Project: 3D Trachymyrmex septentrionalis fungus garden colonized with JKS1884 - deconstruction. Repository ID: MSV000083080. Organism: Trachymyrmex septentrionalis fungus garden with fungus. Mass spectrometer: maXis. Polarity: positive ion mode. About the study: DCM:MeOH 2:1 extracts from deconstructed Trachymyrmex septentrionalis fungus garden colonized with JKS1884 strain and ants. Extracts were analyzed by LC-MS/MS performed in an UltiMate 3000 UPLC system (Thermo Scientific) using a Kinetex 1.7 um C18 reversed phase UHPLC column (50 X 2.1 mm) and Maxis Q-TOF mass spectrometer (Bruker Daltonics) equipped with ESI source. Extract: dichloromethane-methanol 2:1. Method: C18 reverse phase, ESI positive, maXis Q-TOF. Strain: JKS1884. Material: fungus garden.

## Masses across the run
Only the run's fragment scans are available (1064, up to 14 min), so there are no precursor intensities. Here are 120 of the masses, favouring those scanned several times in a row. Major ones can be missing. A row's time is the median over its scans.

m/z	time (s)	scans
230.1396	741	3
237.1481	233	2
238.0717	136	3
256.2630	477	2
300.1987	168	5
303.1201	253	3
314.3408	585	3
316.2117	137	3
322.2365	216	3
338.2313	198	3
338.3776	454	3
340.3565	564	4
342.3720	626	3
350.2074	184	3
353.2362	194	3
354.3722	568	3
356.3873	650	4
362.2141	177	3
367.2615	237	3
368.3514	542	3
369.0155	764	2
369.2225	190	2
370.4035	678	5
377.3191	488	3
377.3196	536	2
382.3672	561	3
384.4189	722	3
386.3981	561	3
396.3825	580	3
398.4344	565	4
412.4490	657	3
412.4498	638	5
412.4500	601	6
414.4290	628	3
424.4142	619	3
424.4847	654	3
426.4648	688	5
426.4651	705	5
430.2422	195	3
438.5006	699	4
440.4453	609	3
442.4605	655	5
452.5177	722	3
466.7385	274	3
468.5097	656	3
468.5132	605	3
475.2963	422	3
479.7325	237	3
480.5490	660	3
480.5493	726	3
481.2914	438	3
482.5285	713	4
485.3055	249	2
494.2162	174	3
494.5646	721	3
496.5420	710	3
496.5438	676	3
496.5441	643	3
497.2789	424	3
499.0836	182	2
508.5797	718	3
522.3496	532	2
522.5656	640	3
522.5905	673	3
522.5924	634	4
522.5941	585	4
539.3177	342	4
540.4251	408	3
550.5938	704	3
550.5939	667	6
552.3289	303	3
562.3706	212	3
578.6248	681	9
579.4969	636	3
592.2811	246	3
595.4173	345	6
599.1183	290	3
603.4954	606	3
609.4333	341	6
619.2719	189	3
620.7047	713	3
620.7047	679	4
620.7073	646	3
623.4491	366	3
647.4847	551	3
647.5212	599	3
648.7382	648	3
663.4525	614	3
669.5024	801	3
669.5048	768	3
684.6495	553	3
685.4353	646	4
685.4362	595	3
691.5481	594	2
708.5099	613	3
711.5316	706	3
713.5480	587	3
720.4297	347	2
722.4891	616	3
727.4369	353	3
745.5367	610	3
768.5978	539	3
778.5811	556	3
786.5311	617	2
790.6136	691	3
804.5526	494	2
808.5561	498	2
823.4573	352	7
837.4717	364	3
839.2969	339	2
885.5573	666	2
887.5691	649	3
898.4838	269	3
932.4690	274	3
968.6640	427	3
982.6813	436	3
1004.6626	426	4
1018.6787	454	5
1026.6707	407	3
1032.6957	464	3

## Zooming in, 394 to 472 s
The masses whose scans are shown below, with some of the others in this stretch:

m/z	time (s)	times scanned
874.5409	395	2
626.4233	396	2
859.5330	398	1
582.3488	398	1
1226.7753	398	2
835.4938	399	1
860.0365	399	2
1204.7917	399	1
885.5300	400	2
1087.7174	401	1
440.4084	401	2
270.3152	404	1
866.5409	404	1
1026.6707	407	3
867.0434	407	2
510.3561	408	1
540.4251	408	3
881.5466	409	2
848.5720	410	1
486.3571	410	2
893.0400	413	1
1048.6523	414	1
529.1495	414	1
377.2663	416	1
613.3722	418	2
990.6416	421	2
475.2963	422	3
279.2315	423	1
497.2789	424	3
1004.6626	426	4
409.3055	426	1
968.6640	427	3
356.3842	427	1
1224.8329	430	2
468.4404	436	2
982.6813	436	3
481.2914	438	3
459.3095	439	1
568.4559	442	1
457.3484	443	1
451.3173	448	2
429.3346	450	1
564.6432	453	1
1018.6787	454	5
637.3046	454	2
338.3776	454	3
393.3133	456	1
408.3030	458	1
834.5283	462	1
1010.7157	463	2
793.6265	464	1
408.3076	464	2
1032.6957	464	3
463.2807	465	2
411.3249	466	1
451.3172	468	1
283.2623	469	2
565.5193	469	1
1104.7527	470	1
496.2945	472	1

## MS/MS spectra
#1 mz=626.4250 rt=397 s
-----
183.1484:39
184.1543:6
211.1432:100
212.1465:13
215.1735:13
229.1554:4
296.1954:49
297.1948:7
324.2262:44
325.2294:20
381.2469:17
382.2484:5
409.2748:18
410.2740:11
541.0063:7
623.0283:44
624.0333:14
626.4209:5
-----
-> Ion formula probably C30H56N7O7+.
Ranked candidates for C30H55N7O7 [M+H]+:
  CC(C)CC(CO)NC(=O)C(CCC(N)=O)NC(=O)C(C)(C)NC(=O)C(C)(C)NC(=O)C(CC(C)C)NC(=O)C1CCCN1 (in silico) (10%)
  not listed (90%)
Peak formulas, by exact mass:
  211.1432: C9H17N5O+•
  229.1554: C11H21N2O3+
  381.2469: C14H33N6O6+
  410.2740: C15H36N7O6+
  626.4209: C30H56N7O7+ precursor

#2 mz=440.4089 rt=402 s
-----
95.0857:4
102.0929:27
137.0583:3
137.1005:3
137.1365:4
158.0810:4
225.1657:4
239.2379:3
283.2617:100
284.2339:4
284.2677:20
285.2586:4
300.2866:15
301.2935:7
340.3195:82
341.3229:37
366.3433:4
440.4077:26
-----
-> Composition C27H54NO3+; not identified further. This scan alone may not settle the call.

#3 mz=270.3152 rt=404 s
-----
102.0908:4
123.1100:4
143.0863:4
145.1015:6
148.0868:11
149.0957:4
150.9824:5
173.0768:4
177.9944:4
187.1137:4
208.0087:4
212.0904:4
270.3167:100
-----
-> Ion formula probably C18H40N+.

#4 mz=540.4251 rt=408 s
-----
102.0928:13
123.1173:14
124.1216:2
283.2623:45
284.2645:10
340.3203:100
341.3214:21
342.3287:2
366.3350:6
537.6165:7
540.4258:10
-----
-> C31H58NO6+; most likely C31H57NO6 as [M+H]+. No structure assigned.
Ranked candidates for C31H57NO6 [M+H]+:
  CCCCCCCCCCCCCCCC(=O)OCCN1C(C)(C)CC(OC(=O)CCC(=O)O)CC1(C)C (in silico) (23%)
  not listed (77%)
Peak formulas, by exact mass:
  123.1173: C9H15+
  283.2623: C18H35O2+
  340.3203: C21H42NO2+
  540.4258: C31H58NO6+ precursor

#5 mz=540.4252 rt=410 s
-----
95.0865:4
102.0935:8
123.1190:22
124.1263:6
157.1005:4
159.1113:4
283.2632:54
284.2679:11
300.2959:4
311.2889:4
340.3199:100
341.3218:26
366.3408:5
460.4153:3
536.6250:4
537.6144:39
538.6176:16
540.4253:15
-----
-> Ion formula probably C31H58NO6+. This scan alone may not settle the call.
Peak formulas, by exact mass:
  283.2632: C18H35O2+
  340.3199: C21H42NO2+
  540.4253: C31H58NO6+ precursor

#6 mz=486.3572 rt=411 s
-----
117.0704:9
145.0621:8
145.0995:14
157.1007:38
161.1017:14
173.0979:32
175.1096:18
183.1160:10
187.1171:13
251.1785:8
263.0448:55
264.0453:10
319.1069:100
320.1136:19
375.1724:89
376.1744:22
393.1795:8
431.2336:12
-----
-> Fragments with one fitting formula: 157.1007 C12H13+, 117.0704 C9H9+.

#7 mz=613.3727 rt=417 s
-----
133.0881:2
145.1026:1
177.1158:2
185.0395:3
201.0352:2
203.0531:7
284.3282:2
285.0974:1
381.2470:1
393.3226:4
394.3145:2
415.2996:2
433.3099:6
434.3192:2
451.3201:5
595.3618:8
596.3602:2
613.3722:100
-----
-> Losses from the precursor: C6H10O5 to 451.3201, C6H12O6 to 433.3099.

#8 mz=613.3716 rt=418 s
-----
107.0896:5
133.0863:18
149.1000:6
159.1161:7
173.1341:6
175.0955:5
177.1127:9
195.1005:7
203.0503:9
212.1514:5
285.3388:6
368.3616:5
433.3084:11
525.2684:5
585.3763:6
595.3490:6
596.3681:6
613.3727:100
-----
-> Ion formula probably C34H54NaO8+.
Peak formulas, by exact mass:
  159.1161: C12H15+
  195.1005: C9H16NaO3+
  433.3084: C28H42NaO2+
  585.3763: C33H54NaO7+
  596.3681: C34H53NaO7+•
  613.3727: C34H54NaO8+ precursor

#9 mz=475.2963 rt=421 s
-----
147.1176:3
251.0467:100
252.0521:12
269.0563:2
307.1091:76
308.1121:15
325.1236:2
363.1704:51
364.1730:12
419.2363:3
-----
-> C28H44O4P+; most likely C28H43O4P as [M+H]+. No structure assigned. Likely class: Organic phosphoric acids and derivatives.
Peak formulas, by exact mass:
  251.0467: C12H12O4P+
  307.1091: C16H20O4P+

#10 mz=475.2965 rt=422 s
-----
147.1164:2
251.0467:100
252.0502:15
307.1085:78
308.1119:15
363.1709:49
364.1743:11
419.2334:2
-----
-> C28H44O4P+; most likely C28H43O4P as [M+H]+. No structure assigned. Likely class: Organic phosphoric acids and derivatives.
Peak formulas, by exact mass:
  251.0467: C12H12O4P+
  307.1085: C16H20O4P+
  363.1709: C20H28O4P+

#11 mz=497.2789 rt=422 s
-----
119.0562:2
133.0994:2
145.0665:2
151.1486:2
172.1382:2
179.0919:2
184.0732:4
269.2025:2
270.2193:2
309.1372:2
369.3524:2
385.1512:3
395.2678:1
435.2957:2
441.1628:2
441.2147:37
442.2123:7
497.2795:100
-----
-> Appears at about the same time as scan 9, and the two masses fit one molecule, C28H43O4P, as [M+H]+ there and [M+Na]+ here. The ion is then C28H43NaO4P+.

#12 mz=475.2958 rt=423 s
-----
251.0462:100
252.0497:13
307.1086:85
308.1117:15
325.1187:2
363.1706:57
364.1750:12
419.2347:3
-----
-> C28H44O4P+; most likely C28H43O4P as [M+H]+. No structure assigned. Likely class: Organic phosphoric acids and derivatives.
Peak formulas, by exact mass:
  251.0462: C12H12O4P+
  307.1086: C16H20O4P+
  363.1706: C20H28O4P+

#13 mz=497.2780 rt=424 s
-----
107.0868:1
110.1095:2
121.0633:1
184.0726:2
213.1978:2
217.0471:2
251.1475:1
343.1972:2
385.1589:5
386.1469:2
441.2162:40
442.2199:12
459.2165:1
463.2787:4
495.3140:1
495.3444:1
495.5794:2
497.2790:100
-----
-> Elutes with scan 9, and together they fit one molecule, C28H43O4P, as [M+H]+ there and [M+Na]+ here. So this ion is probably C28H43NaO4P+.
Peak formulas, by exact mass:
  441.2162: C24H35NaO4P+
  497.2790: C28H43NaO4P+ precursor

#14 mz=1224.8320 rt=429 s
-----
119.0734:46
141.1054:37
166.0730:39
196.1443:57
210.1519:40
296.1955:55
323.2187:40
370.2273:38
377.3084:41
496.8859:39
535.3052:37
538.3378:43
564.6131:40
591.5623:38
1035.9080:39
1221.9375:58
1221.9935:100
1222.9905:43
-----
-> C62H111N11NaO12+; most likely C62H111N11O12 as [M+Na]+. No structure assigned. Likely class: Peptidomimetics.
Ranked candidates for C62H111N11O12 [M+Na]+:
  Isocyclosporin A, CC=CCC(C)C1OC(=O)C(C(C)C)N(C)C(=O)C(CC(C)C)N(C)C(=O)C(CC(C)C)N(C)C(=O)C(C)NC(=O)C(C)NC(=O)C(CC(C)C)N(C)C(=O)C(C(C)C)NC(=O)C(CC(C)C)N(C)C(=O)CN(C)C(=O)C(CC)NC(=O)C1NC (8%)
  CC=CCC(C)C(O)C1C(=O)NC(CC)C(=O)N(C)CC(=O)N(C)C(C(C)CC)C(=O)NC(C(C)C)C(=O)N(C)C(CC(C)C)C(=O)NC(C)C(=O)NC(C)C(=O)N(C)C(CC(C)C)C(=O)N(C)C(CC(C)C)C(=O)N(C)C(C(C)C)C(=O)N1C (6%)
  not listed (86%)
Peak formulas, by exact mass:
  119.0734: C8H9N+•
  166.0730: C6H8N5O+
  196.1443: C10H18N3O+

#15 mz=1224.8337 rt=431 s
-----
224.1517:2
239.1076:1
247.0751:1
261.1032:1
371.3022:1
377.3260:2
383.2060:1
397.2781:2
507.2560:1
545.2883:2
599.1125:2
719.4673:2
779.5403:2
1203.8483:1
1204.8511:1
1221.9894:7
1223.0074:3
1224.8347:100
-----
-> Ion formula probably C62H111N11NaO12+. This scan alone may not settle the call.

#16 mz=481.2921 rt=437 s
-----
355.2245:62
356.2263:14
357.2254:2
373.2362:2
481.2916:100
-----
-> C28H42NaO5+; most likely C28H42O5 as [M+Na]+. No structure assigned. Likely class: Prenol lipids.
Peak formulas, by exact mass:
  355.2245: C21H32NaO3+
  481.2916: C28H42NaO5+ precursor

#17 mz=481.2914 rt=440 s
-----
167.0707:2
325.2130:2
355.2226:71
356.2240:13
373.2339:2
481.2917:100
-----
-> Ion formula probably C28H42NaO5+. This scan alone may not settle the call.

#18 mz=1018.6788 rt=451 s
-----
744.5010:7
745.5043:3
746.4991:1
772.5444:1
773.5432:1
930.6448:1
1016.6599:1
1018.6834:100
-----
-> [M+H-H2O]+ of C53H93N7O13; probably Surfactin C, CC(C)CCCCCCCCCC1CC(O)=NC(CCC(=O)O)C(O)=NC(CC(C)C)C(O)=NC(CC(C)C)C(O)=NC(C(C)C)C(O)=NC(CC(=O)O)C(O)=NC(CC(C)C)C(O)=NC(CC(C)C)C(=O)O1 or a near isomer.
Ranked candidates for C53H93N7O13 [M+H-H2O]+:
  Surfactin C, CC(C)CCCCCCCCCC1CC(O)=NC(CCC(=O)O)C(O)=NC(CC(C)C)C(O)=NC(CC(C)C)C(O)=NC(C(C)C)C(O)=NC(CC(=O)O)C(O)=NC(CC(C)C)C(O)=NC(CC(C)C)C(=O)O1 (15%)
  not listed (85%)
Peak formulas, by exact mass:
  746.4991: C41H68N3O9+
  1018.6834: C53H92N7O12+ precursor

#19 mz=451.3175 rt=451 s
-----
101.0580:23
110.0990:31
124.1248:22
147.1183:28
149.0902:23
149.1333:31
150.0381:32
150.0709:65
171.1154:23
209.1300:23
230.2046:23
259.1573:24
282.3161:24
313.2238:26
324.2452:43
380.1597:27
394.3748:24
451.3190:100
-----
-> Ion formula probably C28H44NaO3+. This scan alone may not settle the call.

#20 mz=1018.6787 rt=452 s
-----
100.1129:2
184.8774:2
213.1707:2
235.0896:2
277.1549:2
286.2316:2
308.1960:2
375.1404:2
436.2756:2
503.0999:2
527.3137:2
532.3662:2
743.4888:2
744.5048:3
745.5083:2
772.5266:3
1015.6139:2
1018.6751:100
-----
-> Ion formula probably C53H92N7O12+.
Peak formulas, by exact mass:
  100.1129: C6H14N+
  213.1707: C10H21N4O+
  277.1549: C15H21N2O3+
  772.5266: C42H70N5O8+
  1018.6751: C53H92N7O12+ precursor

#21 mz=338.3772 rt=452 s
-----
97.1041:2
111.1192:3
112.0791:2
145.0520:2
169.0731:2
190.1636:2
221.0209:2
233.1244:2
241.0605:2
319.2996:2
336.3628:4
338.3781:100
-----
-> Ion formula probably C23H48N+.

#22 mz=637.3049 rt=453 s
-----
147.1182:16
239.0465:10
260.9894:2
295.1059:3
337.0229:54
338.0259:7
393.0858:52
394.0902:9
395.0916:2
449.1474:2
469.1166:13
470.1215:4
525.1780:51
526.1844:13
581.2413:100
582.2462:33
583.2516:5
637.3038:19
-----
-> Ion formula probably C33H51O8P2+.
Ranked candidates for C33H50O8P2 [M+H]+:
  CC(C)(C)c1ccc(OP2(=O)OCC3(CO2)COP(=O)(Oc2ccc(C(C)(C)C)cc2C(C)(C)C)OC3)c(C(C)(C)C)c1 (47%)
  not listed (53%)
Peak formulas, by exact mass:
  239.0465: C11H12O4P+
  337.0229: C11H15O8P2+
  393.0858: C15H23O8P2+
  469.1166: C21H27O8P2+
  581.2413: C29H43O8P2+
  637.3038: C33H51O8P2+ precursor

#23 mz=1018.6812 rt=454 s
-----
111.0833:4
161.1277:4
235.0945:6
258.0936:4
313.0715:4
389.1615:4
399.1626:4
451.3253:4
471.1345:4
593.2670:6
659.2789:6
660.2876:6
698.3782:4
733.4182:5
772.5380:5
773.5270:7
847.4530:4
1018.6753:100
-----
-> [M+H-H2O]+ of C53H93N7O13; probably Surfactin C, CC(C)CCCCCCCCCC1CC(O)=NC(CCC(=O)O)C(O)=NC(CC(C)C)C(O)=NC(CC(C)C)C(O)=NC(C(C)C)C(O)=NC(CC(=O)O)C(O)=NC(CC(C)C)C(O)=NC(CC(C)C)C(=O)O1 or a near isomer. This scan alone may not settle the call.
Ranked candidates for C53H93N7O13 [M+H-H2O]+:
  Surfactin C, CC(C)CCCCCCCCCC1CC(O)=NC(CCC(=O)O)C(O)=NC(CC(C)C)C(O)=NC(CC(C)C)C(O)=NC(C(C)C)C(O)=NC(CC(=O)O)C(O)=NC(CC(C)C)C(O)=NC(CC(C)C)C(=O)O1 (34%)
  not listed (66%)
Peak formulas, by exact mass:
  235.0945: C9H11N6O2+
  660.2876: C33H44N2O12+•
  773.5270: C39H73N4O11+
  1018.6753: C53H92N7O12+ precursor

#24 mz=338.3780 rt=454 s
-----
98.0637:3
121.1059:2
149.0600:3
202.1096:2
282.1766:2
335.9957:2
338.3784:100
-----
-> Ion formula probably C23H48N+. This scan alone may not settle the call.

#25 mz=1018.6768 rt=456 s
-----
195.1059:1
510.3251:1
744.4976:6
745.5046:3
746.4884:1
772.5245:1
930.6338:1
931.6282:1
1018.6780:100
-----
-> [M+H-H2O]+ of C53H93N7O13; a weak lead is Surfactin C, CC(C)CCCCCCCCCC1CC(O)=NC(CCC(=O)O)C(O)=NC(CC(C)C)C(O)=NC(CC(C)C)C(O)=NC(C(C)C)C(O)=NC(CC(=O)O)C(O)=NC(CC(C)C)C(O)=NC(CC(C)C)C(=O)O1 or something close to it.
Ranked candidates for C53H93N7O13 [M+H-H2O]+:
  Surfactin C, CC(C)CCCCCCCCCC1CC(O)=NC(CCC(=O)O)C(O)=NC(CC(C)C)C(O)=NC(CC(C)C)C(O)=NC(C(C)C)C(O)=NC(CC(=O)O)C(O)=NC(CC(C)C)C(O)=NC(CC(C)C)C(=O)O1 (15%)
  not listed (85%)
Peak formulas, by exact mass:
  744.4976: C38H70N3O11+
  930.6338: C49H84N7O10+
  1018.6780: C53H92N7O12+ precursor

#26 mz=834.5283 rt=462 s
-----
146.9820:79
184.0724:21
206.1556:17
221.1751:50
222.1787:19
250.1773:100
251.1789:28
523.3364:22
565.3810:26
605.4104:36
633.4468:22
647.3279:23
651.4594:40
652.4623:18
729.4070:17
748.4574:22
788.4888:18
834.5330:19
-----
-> Losses from the precursor: C2H6O to 788.4888.

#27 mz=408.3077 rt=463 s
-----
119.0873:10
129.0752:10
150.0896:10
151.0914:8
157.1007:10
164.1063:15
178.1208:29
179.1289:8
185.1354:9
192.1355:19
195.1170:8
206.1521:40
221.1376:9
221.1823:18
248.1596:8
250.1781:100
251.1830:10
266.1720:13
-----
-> Ion formula probably C22H43NNaO4+.
Peak formulas, by exact mass:
  150.0896: C7H13NNaO+
  157.1007: C12H13+
  164.1063: C10H14NO+
  178.1208: C9H17NNaO+
  179.1289: C8H19O4+
  192.1355: C10H19NNaO+
  206.1521: C11H21NNaO+
  250.1781: C13H25NNaO2+
  266.1720: C13H25NNaO3+

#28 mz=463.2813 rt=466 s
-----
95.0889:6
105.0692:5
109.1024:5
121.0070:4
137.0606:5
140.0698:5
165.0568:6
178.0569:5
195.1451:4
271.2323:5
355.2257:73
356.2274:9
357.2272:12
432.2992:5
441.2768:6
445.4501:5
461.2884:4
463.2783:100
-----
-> Fragments with one fitting formula: 137.0606 C8H9O2+, 105.0692 C8H9+.

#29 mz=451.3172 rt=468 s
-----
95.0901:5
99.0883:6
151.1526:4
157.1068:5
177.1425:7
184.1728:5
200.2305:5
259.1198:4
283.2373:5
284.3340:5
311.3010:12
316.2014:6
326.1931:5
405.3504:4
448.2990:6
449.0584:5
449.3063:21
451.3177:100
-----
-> Composition C28H44NaO3+; not identified further. This ion alone may not settle the call.

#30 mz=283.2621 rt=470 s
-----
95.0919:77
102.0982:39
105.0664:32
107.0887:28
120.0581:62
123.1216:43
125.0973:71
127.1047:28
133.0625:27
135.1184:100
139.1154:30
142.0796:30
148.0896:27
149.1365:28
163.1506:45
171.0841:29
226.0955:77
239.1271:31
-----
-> Ion formula probably C18H35O2+. This scan alone may not settle the call. Much of the strong signal is not assigned to this ion.

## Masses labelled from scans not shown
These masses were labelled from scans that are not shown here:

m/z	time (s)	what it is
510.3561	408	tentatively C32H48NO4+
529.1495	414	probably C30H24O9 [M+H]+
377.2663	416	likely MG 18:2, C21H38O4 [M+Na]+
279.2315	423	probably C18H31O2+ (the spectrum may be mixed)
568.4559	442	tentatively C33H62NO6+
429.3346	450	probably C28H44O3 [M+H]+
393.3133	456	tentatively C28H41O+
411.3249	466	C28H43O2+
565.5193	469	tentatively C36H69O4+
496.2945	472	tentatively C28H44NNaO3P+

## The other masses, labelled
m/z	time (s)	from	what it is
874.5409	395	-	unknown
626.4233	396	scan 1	tentatively C30H56N7O7+
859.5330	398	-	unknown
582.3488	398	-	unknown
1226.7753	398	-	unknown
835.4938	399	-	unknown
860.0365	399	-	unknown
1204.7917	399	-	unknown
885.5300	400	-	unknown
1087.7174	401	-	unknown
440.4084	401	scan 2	probably C27H54NO3+
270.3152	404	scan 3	tentatively C18H40N+
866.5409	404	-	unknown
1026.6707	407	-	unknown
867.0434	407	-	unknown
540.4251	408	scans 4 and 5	probably C31H57NO6 [M+H]+
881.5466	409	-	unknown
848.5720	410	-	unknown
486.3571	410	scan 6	unknown
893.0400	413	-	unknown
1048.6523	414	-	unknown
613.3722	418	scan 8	tentatively C34H54NaO8+
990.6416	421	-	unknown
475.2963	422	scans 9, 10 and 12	probably C28H43O4P [M+H]+
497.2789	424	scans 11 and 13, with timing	probably [M+Na]+ of the molecule that gives 475.2963 (C28H43O4P)
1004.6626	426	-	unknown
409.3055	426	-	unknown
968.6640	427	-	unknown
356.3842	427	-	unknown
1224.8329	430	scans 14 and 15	probably C62H111N11O12 [M+Na]+
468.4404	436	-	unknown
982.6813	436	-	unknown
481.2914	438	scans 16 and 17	probably C28H42O5 [M+Na]+
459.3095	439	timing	probably [M+H]+ of the molecule that gives 481.2914 (C28H42O5)
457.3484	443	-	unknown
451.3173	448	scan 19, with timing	probably [M+Na]+ of the molecule that gives 429.3346 (C28H44O3)
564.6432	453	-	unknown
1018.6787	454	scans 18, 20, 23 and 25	likely Surfactin C or an isomer, C53H93N7O13 [M+H-H2O]+
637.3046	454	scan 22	tentatively C33H51O8P2+
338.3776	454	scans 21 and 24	tentatively C23H48N+
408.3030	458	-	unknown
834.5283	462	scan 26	unknown
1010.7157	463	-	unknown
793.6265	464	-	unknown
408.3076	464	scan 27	tentatively C22H43NNaO4+
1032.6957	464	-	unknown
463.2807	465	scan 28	unknown
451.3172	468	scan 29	probably C28H44NaO3+
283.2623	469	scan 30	tentatively C18H35O2+ (the spectrum may be mixed)
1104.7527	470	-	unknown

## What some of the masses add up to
- At 422 s, 2 masses probably come from one molecule, C28H43O4P: 475.2963 [M+H]+ and 497.2789 [M+Na]+.
- At 438 s, 2 masses probably come from one molecule, C28H42O5: 481.2914 [M+Na]+ and 459.3095 [M+H]+.
- At 450 s, 2 masses probably come from one molecule, C28H44O3: 429.3346 [M+H]+ and 451.3173 [M+Na]+.